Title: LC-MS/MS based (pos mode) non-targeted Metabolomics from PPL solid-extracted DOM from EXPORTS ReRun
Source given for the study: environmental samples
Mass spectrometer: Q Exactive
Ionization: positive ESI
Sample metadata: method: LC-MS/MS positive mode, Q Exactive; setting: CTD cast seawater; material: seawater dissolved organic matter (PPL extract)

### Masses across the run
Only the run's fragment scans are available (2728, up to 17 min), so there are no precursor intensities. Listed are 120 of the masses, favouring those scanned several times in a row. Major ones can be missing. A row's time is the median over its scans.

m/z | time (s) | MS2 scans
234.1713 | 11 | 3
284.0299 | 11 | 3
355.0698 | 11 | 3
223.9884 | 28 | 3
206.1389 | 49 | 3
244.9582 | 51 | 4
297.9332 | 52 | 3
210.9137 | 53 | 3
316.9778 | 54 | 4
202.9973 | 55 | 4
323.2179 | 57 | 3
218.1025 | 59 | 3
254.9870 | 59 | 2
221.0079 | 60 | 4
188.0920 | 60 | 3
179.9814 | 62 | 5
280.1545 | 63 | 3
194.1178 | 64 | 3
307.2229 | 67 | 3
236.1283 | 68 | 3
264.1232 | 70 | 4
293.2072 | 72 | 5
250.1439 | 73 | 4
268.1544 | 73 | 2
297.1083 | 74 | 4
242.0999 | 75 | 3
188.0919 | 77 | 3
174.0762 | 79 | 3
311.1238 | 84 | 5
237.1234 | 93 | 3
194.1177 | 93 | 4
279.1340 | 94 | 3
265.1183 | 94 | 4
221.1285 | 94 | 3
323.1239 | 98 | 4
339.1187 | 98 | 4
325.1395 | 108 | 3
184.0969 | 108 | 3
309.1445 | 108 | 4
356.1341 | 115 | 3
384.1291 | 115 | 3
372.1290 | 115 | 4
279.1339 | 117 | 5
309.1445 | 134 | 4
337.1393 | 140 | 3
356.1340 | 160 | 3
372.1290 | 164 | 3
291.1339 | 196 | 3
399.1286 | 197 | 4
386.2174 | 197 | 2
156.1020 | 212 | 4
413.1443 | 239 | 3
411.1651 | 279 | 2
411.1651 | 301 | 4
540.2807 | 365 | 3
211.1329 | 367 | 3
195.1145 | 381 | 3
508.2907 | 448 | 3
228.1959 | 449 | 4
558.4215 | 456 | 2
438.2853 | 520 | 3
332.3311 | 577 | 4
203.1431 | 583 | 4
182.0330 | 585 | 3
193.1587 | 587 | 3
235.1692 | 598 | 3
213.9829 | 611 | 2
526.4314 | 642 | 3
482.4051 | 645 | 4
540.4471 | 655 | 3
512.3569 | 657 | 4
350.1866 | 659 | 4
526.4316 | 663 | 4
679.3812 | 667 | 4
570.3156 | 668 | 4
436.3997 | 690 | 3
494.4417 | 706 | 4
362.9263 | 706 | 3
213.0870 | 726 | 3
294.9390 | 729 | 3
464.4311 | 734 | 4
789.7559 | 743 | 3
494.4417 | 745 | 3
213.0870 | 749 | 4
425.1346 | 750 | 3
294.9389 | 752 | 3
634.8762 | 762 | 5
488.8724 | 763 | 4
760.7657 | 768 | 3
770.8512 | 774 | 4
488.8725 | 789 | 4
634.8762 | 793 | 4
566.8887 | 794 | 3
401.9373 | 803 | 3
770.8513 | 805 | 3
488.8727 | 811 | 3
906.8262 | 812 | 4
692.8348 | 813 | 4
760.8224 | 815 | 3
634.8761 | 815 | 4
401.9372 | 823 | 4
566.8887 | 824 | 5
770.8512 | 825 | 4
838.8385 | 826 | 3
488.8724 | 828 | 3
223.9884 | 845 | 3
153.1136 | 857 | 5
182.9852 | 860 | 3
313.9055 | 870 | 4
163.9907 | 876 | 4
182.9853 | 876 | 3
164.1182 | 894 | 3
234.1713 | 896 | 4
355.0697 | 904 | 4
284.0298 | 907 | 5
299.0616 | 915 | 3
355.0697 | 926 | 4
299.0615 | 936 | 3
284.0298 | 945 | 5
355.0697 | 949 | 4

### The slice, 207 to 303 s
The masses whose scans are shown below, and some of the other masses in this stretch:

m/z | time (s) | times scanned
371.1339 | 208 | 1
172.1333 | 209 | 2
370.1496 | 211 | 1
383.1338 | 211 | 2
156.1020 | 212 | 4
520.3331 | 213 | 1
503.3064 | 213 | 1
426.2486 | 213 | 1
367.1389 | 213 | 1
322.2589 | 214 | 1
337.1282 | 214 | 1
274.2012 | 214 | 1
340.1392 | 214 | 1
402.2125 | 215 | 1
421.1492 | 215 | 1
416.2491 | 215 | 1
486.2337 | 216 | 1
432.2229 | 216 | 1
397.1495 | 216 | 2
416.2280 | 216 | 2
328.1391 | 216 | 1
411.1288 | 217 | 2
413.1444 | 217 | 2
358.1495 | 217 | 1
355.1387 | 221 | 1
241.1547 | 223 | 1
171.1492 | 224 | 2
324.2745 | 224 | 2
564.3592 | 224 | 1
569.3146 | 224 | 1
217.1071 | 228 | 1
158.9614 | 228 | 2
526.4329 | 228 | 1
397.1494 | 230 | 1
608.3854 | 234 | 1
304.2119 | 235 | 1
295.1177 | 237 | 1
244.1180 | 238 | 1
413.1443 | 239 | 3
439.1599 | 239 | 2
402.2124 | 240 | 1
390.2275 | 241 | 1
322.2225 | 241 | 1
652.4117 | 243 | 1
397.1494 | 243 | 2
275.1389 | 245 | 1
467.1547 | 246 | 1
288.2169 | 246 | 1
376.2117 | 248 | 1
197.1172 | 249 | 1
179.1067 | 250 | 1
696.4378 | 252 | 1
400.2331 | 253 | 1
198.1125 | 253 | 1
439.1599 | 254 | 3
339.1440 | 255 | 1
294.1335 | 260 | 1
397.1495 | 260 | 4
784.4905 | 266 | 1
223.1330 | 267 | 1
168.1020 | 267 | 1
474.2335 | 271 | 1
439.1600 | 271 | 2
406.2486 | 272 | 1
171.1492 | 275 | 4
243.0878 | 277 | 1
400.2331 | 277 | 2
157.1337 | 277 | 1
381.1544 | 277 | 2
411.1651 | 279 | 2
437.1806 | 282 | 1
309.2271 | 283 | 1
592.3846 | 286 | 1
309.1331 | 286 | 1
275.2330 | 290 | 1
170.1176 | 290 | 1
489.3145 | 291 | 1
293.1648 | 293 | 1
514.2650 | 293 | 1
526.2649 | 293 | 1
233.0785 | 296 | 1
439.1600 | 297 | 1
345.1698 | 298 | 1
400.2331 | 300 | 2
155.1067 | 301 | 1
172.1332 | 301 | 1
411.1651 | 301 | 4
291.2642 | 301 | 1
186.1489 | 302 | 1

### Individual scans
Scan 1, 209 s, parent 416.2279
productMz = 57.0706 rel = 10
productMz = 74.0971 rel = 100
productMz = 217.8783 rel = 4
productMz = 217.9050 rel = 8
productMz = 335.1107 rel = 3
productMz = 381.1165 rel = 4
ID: Tentative composition C20H34NO8+. Another ion of the same compound would help confirm this. (p = 0.76).
Peak assignments:
  57.0706: C4H9+
  74.0971: C4H12N+

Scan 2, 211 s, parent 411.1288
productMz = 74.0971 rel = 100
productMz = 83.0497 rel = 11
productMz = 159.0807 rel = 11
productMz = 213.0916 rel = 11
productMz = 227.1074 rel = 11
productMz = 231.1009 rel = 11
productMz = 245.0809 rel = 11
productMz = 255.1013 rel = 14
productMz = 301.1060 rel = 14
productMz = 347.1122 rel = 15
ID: Tentative composition C19H23O10+.

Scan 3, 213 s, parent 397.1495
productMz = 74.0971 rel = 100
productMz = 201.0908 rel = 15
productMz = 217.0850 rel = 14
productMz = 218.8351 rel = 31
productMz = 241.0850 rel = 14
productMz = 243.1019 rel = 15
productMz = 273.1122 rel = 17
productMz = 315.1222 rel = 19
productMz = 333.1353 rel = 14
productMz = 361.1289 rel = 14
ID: Ion formula C19H25O9+; adduct and structure open. This scan alone may not settle the call.

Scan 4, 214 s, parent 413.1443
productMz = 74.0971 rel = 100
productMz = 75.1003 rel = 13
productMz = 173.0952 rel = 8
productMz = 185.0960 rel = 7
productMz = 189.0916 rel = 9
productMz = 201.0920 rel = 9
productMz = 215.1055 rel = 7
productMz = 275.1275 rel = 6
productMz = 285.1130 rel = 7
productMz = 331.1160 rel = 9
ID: Ion formula C19H25O10+; adduct and structure open. This scan alone may not settle the call. Much of the strong signal is not assigned to this ion.

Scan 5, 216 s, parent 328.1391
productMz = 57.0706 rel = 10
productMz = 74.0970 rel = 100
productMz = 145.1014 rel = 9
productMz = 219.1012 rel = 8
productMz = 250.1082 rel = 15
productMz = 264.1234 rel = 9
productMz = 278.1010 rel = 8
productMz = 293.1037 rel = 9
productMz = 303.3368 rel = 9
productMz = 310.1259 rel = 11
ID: Tentative composition C15H22NO7+. (p = 0.79).
Peak assignments:
  57.0706: C4H9+
  74.0970: C4H12N+
  145.1014: C11H13+
  219.1012: C13H15O3+
  250.1082: C13H16NO4+ loss of C2H6O3
  264.1234: C14H18NO4+ loss of CH2O2 + H2O
  293.1037: C15H17O6+ loss of H2O + NH3

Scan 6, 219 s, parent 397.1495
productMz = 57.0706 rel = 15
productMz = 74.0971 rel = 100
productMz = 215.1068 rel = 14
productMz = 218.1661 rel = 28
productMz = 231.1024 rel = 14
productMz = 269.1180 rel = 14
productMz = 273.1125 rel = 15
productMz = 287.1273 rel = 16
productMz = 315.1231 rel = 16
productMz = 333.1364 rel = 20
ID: Likely formula C19H24O9 ([M+H]+, ion C19H25O9+). (p = 0.89).
Peak assignments:
  57.0706: C4H9+
  215.1068: C14H15O2+
  231.1024: C14H15O3+
  269.1180: C17H17O3+
  273.1125: C16H17O4+
  315.1231: C18H19O5+

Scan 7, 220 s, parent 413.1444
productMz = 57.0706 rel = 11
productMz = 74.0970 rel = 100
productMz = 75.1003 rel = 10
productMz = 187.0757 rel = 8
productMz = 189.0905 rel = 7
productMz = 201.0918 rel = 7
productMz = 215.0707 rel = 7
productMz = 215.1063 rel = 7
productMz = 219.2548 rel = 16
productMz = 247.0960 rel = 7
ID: Tentative composition C19H25O10+. Much of the strong signal is not assigned to this ion.

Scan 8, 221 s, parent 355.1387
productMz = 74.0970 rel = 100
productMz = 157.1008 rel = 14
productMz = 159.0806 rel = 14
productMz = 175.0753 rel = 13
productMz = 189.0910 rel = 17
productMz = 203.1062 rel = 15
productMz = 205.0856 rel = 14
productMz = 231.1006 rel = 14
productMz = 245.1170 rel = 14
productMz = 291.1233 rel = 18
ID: Likely formula C17H22O8 ([M+H]+, ion C17H23O8+). (p = 0.94).
Peak assignments:
  157.1008: C12H13+
  159.0806: C11H11O+
  175.0753: C11H11O2+
  189.0910: C12H13O2+
  205.0856: C12H13O3+
  245.1170: C15H17O3+
  291.1233: C16H19O5+ loss of CH2O2 + H2O

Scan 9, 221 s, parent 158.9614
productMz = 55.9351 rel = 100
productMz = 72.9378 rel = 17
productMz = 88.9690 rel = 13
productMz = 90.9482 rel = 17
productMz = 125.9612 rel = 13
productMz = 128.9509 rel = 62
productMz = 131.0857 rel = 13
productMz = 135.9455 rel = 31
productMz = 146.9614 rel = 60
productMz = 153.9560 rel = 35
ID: Reads as salt cluster ion. (p = 0.80)

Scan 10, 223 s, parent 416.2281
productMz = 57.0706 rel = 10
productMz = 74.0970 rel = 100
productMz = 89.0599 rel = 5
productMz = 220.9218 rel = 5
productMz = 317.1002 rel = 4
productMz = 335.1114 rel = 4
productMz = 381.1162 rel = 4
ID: Small ions: 89.0599 C4H9O2+, 74.0970 C4H12N+.

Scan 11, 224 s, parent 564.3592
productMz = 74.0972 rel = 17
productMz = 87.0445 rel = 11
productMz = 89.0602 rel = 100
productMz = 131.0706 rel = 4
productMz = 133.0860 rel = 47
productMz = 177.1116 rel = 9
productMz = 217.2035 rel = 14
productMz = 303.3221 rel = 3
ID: Ion formula C24H54NO13+; adduct and structure open. (p = 1.00). Class: Organooxygen compounds.
Peak assignments:
  87.0445: C4H7O2+
  89.0602: C4H9O2+
  133.0860: C6H13O3+

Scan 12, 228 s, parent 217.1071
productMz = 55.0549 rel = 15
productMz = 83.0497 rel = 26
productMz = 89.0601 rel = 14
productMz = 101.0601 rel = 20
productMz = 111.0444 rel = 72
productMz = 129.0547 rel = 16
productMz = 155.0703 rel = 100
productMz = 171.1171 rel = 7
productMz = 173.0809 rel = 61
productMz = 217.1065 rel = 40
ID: Likely formula C10H16O5 ([M+H]+, ion C10H17O5+). (p = 0.87).
Peak assignments:
  55.0549: C4H7+
  83.0497: C5H7O+
  89.0601: C4H9O2+
  101.0601: C5H9O2+
  111.0444: C6H7O2+
  129.0547: C6H9O3+ loss of C4H8O2
  155.0703: C8H11O3+ loss of C2H6O2
  173.0809: C8H13O4+ loss of C2H4O
  217.1065: C10H17O5+ (precursor)

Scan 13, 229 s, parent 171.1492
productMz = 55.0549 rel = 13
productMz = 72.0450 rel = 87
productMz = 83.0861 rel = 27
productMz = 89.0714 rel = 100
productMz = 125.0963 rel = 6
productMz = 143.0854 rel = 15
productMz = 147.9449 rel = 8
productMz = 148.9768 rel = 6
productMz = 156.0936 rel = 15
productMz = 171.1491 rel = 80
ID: Likely formula C9H18N2O ([M+H]+, ion C9H19N2O+). (p = 0.90).
Possible structures for C9H18N2O [M+H]+ (probability):
  3-Cyclohexyl-1,1-dimethylurea, CN(C)C(=O)NC1CCCCC1: 0.48
  something else: 0.52
Peak assignments:
  55.0549: C4H7+
  72.0450: C3H6NO+ loss of C6H13N
  83.0861: C6H11+ loss of C3H8N2O
  89.0714: C3H9N2O+ loss of C6H10
  125.0963: C8H13O+ loss of CH6N2
  171.1491: C9H19N2O+ (precursor)

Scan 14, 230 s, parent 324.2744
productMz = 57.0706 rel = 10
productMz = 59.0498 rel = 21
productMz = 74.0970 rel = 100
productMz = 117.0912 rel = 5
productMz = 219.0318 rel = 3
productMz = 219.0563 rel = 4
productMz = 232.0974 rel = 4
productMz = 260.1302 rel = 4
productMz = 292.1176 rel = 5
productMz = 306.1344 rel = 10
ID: Tentative composition C16H38NO5+. (p = 0.57).
Peak assignments:
  57.0706: C4H9+
  59.0498: C3H7O+
  117.0912: C6H13O2+

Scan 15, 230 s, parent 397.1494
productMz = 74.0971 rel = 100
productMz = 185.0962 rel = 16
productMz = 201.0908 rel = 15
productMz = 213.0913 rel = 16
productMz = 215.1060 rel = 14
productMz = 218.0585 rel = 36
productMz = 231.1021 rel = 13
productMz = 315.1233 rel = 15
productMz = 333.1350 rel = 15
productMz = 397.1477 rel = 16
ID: Likely formula C19H24O9 ([M+H]+, ion C19H25O9+). (p = 0.85).
Peak assignments:
  185.0962: C13H13O+
  201.0908: C13H13O2+
  213.0913: C14H13O2+
  218.0585: C12H10O4+•
  231.1021: C14H15O3+
  315.1233: C18H19O5+
  333.1350: C18H21O6+ loss of CH2O2 + H2O
  397.1477: C19H25O9+ (precursor)

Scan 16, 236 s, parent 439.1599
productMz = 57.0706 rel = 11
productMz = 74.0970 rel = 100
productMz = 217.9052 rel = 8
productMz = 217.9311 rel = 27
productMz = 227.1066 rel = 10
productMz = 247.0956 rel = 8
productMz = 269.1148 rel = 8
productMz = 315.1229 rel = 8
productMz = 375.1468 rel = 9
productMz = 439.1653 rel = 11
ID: Tentative composition C21H27O10+. Much of the strong signal is not assigned to this ion.

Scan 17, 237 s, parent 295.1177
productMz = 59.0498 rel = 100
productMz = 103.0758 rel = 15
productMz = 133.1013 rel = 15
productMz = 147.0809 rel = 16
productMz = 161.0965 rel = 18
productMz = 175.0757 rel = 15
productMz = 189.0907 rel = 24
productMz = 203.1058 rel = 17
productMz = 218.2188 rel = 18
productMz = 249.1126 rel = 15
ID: Likely formula C15H18O6 ([M+H]+, ion C15H19O6+). (p = 0.92).
Possible structures for C15H18O6 [M+H]+ (probability):
  Merrilactone A, CC12OC3C4(C)C(=O)OCC4(C)C4(CC1O)OC(=O)CC324: 0.10
  something else: 0.90
Peak assignments:
  59.0498: C3H7O+
  103.0758: C5H11O2+
  133.1013: C10H13+
  147.0809: C10H11O+
  161.0965: C11H13O+
  175.0757: C11H11O2+
  189.0907: C12H13O2+
  249.1126: C14H17O4+ loss of CH2O2

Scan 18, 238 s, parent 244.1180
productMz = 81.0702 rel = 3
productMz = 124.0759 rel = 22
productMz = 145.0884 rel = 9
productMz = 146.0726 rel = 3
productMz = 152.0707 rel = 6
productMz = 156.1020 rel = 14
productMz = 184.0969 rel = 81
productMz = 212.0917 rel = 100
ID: Ion formula C11H18NO5+; adduct and structure open. (p = 1.00). Class: Carboxylic acids and derivatives.
Peak assignments:
  124.0759: C7H10NO+
  152.0707: C8H10NO2+ loss of C3H8O3
  156.1020: C8H14NO2+ loss of C3H4O3
  184.0969: C9H14NO3+ loss of C2H4O2
  212.0917: C10H14NO4+ loss of CH4O

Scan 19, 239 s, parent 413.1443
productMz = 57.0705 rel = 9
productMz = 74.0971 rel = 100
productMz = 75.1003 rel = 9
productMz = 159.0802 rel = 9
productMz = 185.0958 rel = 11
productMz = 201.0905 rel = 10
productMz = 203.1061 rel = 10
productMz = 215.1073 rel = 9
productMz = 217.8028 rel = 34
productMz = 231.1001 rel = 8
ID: Tentative composition C19H25O10+. Much of the strong signal is not assigned to this ion.

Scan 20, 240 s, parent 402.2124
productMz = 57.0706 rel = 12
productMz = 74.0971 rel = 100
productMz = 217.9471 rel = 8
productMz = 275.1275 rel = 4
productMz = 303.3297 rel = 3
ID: Small ions: 74.0971 C4H12N+. Tentative formulas, best first: C19H32NO8+ 0.61.

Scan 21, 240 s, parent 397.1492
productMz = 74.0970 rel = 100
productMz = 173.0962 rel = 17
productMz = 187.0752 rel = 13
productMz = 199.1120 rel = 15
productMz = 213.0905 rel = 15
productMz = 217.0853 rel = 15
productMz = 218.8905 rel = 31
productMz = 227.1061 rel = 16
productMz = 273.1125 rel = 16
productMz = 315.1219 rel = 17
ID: Likely formula C19H24O9 ([M+H]+, ion C19H25O9+). (p = 0.87).
Peak assignments:
  173.0962: C12H13O+
  187.0752: C12H11O2+
  199.1120: C14H15O+
  273.1125: C16H17O4+

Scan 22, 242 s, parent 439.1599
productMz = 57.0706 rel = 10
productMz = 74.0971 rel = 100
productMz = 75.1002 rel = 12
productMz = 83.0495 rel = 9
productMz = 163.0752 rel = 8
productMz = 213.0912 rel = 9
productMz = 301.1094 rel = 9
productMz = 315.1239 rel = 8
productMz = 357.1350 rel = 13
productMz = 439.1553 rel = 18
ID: Tentative composition C21H27O10+. This scan alone may not settle the call. Much of the strong signal is not assigned to this ion.

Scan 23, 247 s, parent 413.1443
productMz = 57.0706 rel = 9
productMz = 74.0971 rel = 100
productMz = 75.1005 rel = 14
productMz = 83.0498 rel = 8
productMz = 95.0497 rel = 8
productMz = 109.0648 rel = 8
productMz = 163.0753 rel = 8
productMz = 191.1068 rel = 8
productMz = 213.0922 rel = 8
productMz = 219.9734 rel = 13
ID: Tentative composition C19H25O10+. Much of the strong signal is not assigned to this ion.

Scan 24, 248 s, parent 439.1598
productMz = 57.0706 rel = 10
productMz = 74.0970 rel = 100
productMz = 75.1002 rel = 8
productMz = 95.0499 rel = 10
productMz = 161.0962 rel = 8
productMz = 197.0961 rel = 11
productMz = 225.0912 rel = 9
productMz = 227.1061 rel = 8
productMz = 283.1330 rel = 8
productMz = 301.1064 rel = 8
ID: Tentative composition C21H27O10+. Much of the strong signal is not assigned to this ion.

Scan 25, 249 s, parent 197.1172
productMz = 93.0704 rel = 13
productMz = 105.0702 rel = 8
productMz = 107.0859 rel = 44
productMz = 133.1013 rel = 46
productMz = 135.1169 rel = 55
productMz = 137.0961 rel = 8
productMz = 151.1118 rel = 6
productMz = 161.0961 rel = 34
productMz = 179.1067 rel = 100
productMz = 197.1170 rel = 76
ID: Putatively Loliolide (C11H16O3, [M+H]+): CC1(C)CC(O)CC2(C)OC(=O)C=C12. (Organoheterocyclic compounds / Benzofurans).
Peak assignments:
  93.0704: C7H9+
  105.0702: C8H9+ loss of C3H8O3
  107.0859: C8H11+ loss of C3H6O3
  133.1013: C10H13+ loss of CH2O2 + H2O
  135.1169: C10H15+ loss of CH2O3
  137.0961: C9H13O+ loss of C2H4O2
  151.1118: C10H15O+ loss of CH2O2
  161.0961: C11H13O+ loss of 2 H2O
  179.1067: C11H15O2+ loss of H2O
  197.1170: C11H17O3+ (precursor)

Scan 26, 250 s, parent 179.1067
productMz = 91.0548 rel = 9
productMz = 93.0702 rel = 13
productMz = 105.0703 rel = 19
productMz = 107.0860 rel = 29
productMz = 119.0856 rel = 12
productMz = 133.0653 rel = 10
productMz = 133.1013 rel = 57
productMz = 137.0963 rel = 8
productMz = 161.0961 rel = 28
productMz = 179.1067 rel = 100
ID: Appears at about the same time as scan 25, and together they fit one molecule, C11H16O3, as [M+H]+ there and [M+H-H2O]+ here. The ion is then C11H15O2+.
Peak assignments:
  91.0548: C7H7+ loss of C4H8O2
  93.0702: C7H9+ loss of C4H6O2
  105.0703: C8H9+ loss of C3H6O2
  107.0860: C8H11+ loss of C3H4O2
  119.0856: C9H11+ loss of C2H4O2
  133.0653: C9H9O+ loss of C2H6O
  133.1013: C10H13+ loss of CH2O2
  137.0963: C9H13O+ loss of C2H2O
  161.0961: C11H13O+ loss of H2O
  179.1067: C11H15O2+ (precursor)

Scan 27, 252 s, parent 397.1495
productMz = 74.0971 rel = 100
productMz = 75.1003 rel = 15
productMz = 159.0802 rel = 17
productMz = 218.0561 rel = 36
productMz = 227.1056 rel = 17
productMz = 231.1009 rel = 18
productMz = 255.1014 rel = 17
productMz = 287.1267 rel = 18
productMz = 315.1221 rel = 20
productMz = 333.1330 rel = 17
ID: Ion formula C19H25O9+; adduct and structure open. This scan alone may not settle the call.

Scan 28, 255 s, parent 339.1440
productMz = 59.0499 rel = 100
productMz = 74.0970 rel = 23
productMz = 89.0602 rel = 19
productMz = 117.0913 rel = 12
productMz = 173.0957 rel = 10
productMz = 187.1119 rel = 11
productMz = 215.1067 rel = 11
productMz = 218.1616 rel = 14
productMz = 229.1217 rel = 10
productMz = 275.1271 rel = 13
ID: Likely formula C17H22O7 ([M+H]+, ion C17H23O7+). (p = 0.92).
Peak assignments:
  59.0499: C3H7O+
  89.0602: C4H9O2+
  117.0913: C6H13O2+
  173.0957: C12H13O+
  187.1119: C13H15O+
  215.1067: C14H15O2+

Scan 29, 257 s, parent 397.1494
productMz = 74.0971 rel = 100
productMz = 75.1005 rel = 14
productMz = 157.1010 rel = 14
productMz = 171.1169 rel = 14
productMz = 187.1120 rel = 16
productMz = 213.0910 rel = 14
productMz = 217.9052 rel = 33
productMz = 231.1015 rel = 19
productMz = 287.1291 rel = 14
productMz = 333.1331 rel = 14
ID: Likely formula C19H24O9 ([M+H]+, ion C19H25O9+). (p = 0.93).
Peak assignments:
  157.1010: C12H13+
  171.1169: C13H15+
  187.1120: C13H15O+
  213.0910: C14H13O2+
  231.1015: C14H15O3+
  287.1291: C17H19O4+

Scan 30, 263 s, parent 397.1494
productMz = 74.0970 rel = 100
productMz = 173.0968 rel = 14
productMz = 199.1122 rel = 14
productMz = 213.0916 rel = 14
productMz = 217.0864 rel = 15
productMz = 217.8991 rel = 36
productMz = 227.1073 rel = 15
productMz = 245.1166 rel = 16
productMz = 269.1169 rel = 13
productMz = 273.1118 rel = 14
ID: Likely formula C19H24O9 ([M+H]+, ion C19H25O9+). (p = 0.96).
Peak assignments:
  173.0968: C12H13O+
  199.1122: C14H15O+
  213.0916: C14H13O2+
  217.0864: C13H13O3+
  227.1073: C15H15O2+

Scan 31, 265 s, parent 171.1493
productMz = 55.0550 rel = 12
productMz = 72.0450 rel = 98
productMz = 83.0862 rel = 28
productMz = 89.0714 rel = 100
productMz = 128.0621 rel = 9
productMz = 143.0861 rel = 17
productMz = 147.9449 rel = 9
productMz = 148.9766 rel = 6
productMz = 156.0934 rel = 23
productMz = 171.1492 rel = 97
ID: [M+H]+ of C9H18N2O; best candidate, uncertain: 3-Cyclohexyl-1,1-dimethylurea, CN(C)C(=O)NC1CCCCC1. (p = 0.54).
Possible structures for C9H18N2O [M+H]+ (probability):
  3-Cyclohexyl-1,1-dimethylurea, CN(C)C(=O)NC1CCCCC1: 0.54
  something else: 0.46
Peak assignments:
  55.0550: C4H7+
  72.0450: C3H6NO+ loss of C6H13N
  83.0862: C6H11+ loss of C3H8N2O
  89.0714: C3H9N2O+ loss of C6H10
  171.1492: C9H19N2O+ (precursor)

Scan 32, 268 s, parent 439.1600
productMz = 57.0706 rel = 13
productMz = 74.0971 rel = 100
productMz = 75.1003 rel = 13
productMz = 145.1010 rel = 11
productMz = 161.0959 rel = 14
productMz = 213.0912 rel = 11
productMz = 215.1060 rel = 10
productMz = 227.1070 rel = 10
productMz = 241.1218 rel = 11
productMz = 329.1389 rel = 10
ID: Tentative composition C21H27O10+. Much of the strong signal is not assigned to this ion.

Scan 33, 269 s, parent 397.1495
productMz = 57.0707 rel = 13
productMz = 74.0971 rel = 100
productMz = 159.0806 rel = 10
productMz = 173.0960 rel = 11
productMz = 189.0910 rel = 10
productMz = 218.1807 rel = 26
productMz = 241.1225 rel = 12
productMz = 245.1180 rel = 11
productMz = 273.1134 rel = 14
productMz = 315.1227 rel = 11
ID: Likely formula C19H24O9 ([M+H]+, ion C19H25O9+). Much of the strong signal is not assigned to this ion.

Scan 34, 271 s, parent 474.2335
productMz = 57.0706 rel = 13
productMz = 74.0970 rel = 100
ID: Tentative composition C22H36NO10+. (p = 0.65).
Peak assignments:
  57.0706: C4H9+
  74.0970: C4H12N+

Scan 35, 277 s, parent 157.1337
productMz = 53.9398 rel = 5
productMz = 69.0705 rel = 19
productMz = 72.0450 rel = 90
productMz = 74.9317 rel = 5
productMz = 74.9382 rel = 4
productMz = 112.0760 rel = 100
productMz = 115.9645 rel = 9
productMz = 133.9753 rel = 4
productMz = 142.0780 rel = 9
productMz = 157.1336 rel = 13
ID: Likely formula C8H16N2O ([M+H]+, ion C8H17N2O+). (p = 0.96).
Possible structures for C8H16N2O [M+H]+ (probability):
  N,N-dimethylpiperidine-1-carboxamide, CN(C)C(=O)N1CCCCC1: 0.43
  something else: 0.57
Peak assignments:
  69.0705: C5H9+ loss of C3H8N2O
  72.0450: C3H6NO+ loss of C5H11N
  112.0760: C6H10NO+ loss of C2H7N
  157.1336: C8H17N2O+ (precursor)

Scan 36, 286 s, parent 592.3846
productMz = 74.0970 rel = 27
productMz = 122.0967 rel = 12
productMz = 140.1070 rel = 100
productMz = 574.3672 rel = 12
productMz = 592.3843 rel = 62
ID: Ion formula C33H54NO8+; adduct and structure open. (p = 0.91).
Peak assignments:
  74.0970: C4H12N+
  122.0967: C8H12N+
  140.1070: C8H14NO+
  592.3843: C33H54NO8+ (precursor)

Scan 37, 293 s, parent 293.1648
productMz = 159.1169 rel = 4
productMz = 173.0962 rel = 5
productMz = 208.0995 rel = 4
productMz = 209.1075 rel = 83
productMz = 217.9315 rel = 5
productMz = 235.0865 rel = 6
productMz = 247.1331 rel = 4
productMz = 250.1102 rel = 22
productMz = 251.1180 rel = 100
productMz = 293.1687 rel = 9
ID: Tentative composition C19H21N2O+. (p = 0.90).
Peak assignments:
  159.1169: C12H15+
  173.0962: C12H13O+
  209.1075: C14H13N2+ loss of C5H8O
  235.0865: C15H11N2O+ loss of C4H10
  250.1102: C16H14N2O+•
  251.1180: C16H15N2O+ loss of C3H6
  293.1687: C19H21N2O+ (precursor)

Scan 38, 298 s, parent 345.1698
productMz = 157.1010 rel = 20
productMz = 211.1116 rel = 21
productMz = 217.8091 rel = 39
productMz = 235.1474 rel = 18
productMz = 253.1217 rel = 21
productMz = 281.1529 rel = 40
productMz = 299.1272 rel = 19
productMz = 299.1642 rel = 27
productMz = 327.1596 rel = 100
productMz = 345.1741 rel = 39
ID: Ion formula C20H25O5+; adduct and structure open. (p = 1.00).
Peak assignments:
  157.1010: C12H13+
  211.1116: C15H15O+
  299.1642: C19H23O3+ loss of CH2O2
  327.1596: C20H23O4+ loss of H2O
  345.1741: C20H25O5+ (precursor)

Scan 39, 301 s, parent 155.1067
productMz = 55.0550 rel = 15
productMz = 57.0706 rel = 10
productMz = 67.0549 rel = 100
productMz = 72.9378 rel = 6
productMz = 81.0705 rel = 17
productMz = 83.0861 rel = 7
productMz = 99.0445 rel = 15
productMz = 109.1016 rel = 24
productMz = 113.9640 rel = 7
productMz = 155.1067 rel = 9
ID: Likely formula C9H14O2 ([M+H]+, ion C9H15O2+). (p = 0.91).
Peak assignments:
  55.0550: C4H7+
  57.0706: C4H9+ loss of C5H6O2
  67.0549: C5H7+ loss of C4H8O2
  81.0705: C6H9+ loss of C3H6O2
  83.0861: C6H11+ loss of C3H4O2
  99.0445: C5H7O2+ loss of C4H8
  109.1016: C8H13+ loss of CH2O2
  155.1067: C9H15O2+ (precursor)

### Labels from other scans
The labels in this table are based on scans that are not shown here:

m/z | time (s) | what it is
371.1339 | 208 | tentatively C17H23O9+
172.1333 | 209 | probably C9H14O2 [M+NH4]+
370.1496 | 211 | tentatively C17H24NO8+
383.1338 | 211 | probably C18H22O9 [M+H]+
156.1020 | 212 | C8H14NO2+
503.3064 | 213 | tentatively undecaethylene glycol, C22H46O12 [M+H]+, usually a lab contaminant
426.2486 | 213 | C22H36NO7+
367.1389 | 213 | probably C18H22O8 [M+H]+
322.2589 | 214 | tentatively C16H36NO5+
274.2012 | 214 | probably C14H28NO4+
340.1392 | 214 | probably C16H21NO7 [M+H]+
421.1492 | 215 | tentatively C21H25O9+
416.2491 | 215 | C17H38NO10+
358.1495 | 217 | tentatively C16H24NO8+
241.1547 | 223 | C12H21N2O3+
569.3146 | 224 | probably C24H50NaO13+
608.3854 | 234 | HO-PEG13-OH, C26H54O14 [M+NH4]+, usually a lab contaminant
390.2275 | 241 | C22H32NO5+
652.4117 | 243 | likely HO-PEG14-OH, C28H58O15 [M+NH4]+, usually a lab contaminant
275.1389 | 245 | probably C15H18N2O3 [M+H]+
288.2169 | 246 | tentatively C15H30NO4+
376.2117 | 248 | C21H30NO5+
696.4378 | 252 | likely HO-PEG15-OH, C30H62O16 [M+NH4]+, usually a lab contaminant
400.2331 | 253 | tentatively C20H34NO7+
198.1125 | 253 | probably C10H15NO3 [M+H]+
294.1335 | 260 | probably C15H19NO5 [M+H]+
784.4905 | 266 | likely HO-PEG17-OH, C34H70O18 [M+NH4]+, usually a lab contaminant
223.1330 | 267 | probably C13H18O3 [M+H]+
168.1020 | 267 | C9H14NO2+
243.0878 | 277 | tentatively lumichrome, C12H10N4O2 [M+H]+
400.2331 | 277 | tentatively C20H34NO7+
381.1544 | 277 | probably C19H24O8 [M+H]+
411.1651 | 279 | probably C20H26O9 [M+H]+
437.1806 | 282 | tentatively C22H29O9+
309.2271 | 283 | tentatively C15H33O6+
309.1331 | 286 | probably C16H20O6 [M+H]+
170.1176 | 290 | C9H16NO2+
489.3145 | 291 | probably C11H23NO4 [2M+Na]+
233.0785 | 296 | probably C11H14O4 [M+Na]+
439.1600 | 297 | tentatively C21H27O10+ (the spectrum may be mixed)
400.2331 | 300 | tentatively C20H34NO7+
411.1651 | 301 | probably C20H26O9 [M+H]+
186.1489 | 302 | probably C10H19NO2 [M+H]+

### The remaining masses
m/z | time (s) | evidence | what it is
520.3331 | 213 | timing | probably [M+NH4]+ of the molecule that gives 503.3064 (tentatively undecaethylene glycol), usually a lab contaminant
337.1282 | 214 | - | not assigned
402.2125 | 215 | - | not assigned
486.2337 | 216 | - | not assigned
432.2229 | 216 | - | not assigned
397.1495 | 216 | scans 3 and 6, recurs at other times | probably C19H24O9 [M+H]+ (perhaps background, or a peak's tail)
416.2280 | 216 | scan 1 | tentatively C20H34NO8+
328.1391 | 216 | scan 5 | tentatively C15H22NO7+
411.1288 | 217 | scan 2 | tentatively C19H23O10+
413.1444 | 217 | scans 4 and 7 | probably C19H25O10+ (the spectrum may be mixed)
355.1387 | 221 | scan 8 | probably C17H22O8 [M+H]+
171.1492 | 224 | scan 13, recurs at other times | probably C9H18N2O [M+H]+ (perhaps background, or a peak's tail)
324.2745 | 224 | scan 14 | tentatively C16H38NO5+
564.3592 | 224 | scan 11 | C24H54NO13+, in a PEG-type series, so probably a contaminant
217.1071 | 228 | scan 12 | probably C10H16O5 [M+H]+
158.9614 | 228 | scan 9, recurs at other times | probably a salt cluster ion (perhaps background, or a peak's tail)
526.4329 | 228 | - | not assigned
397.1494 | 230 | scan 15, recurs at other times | probably C19H24O9 [M+H]+ (perhaps background, or a peak's tail)
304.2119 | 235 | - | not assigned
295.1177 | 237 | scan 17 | probably C15H18O6 [M+H]+
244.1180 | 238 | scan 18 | C11H18NO5+
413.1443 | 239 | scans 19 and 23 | tentatively C19H25O10+ (the spectrum may be mixed)
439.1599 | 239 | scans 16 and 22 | tentatively C21H27O10+ (the spectrum may be mixed)
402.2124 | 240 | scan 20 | not assigned
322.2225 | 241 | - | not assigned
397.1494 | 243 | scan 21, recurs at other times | probably C19H24O9 [M+H]+ (perhaps background, or a peak's tail)
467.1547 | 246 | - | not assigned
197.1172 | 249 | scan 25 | putatively Loliolide, C11H16O3 [M+H]+
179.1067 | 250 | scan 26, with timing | probably [M+H-H2O]+ of the molecule that gives 197.1172 (putatively Loliolide)
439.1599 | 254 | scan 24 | tentatively C21H27O10+ (the spectrum may be mixed)
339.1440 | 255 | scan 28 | probably C17H22O7 [M+H]+
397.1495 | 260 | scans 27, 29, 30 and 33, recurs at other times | probably C19H24O9 [M+H]+ (perhaps background, or a peak's tail)
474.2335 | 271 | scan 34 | tentatively C22H36NO10+
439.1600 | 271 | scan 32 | tentatively C21H27O10+ (the spectrum may be mixed)
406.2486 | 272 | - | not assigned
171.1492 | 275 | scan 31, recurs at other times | tentatively 3-Cyclohexyl-1,1-dimethylurea, C9H18N2O [M+H]+ (perhaps background, or a peak's tail)
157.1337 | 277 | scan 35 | probably C8H16N2O [M+H]+
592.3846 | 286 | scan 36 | C33H54NO8+
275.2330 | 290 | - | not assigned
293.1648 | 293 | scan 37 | tentatively C19H21N2O+
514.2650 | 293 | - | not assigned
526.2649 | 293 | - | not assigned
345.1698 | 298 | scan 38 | C20H25O5+
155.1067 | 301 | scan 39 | probably C9H14O2 [M+H]+
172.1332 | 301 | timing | probably [M+NH4]+ of the molecule that gives 155.1067 (C9H14O2)
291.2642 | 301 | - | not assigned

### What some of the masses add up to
- At 213 s, 2 masses probably come from one molecule, tentatively undecaethylene glycol (C22H46O12), usually a lab contaminant: 503.3064 [M+H]+ and 520.3331 [M+NH4]+.
- At 249 s, 2 masses probably come from one molecule, putatively Loliolide (C11H16O3): 197.1172 [M+H]+ and 179.1067 [M+H-H2O]+.
- At 301 s, 2 masses probably come from one molecule, C9H14O2: 155.1067 [M+H]+ and 172.1332 [M+NH4]+.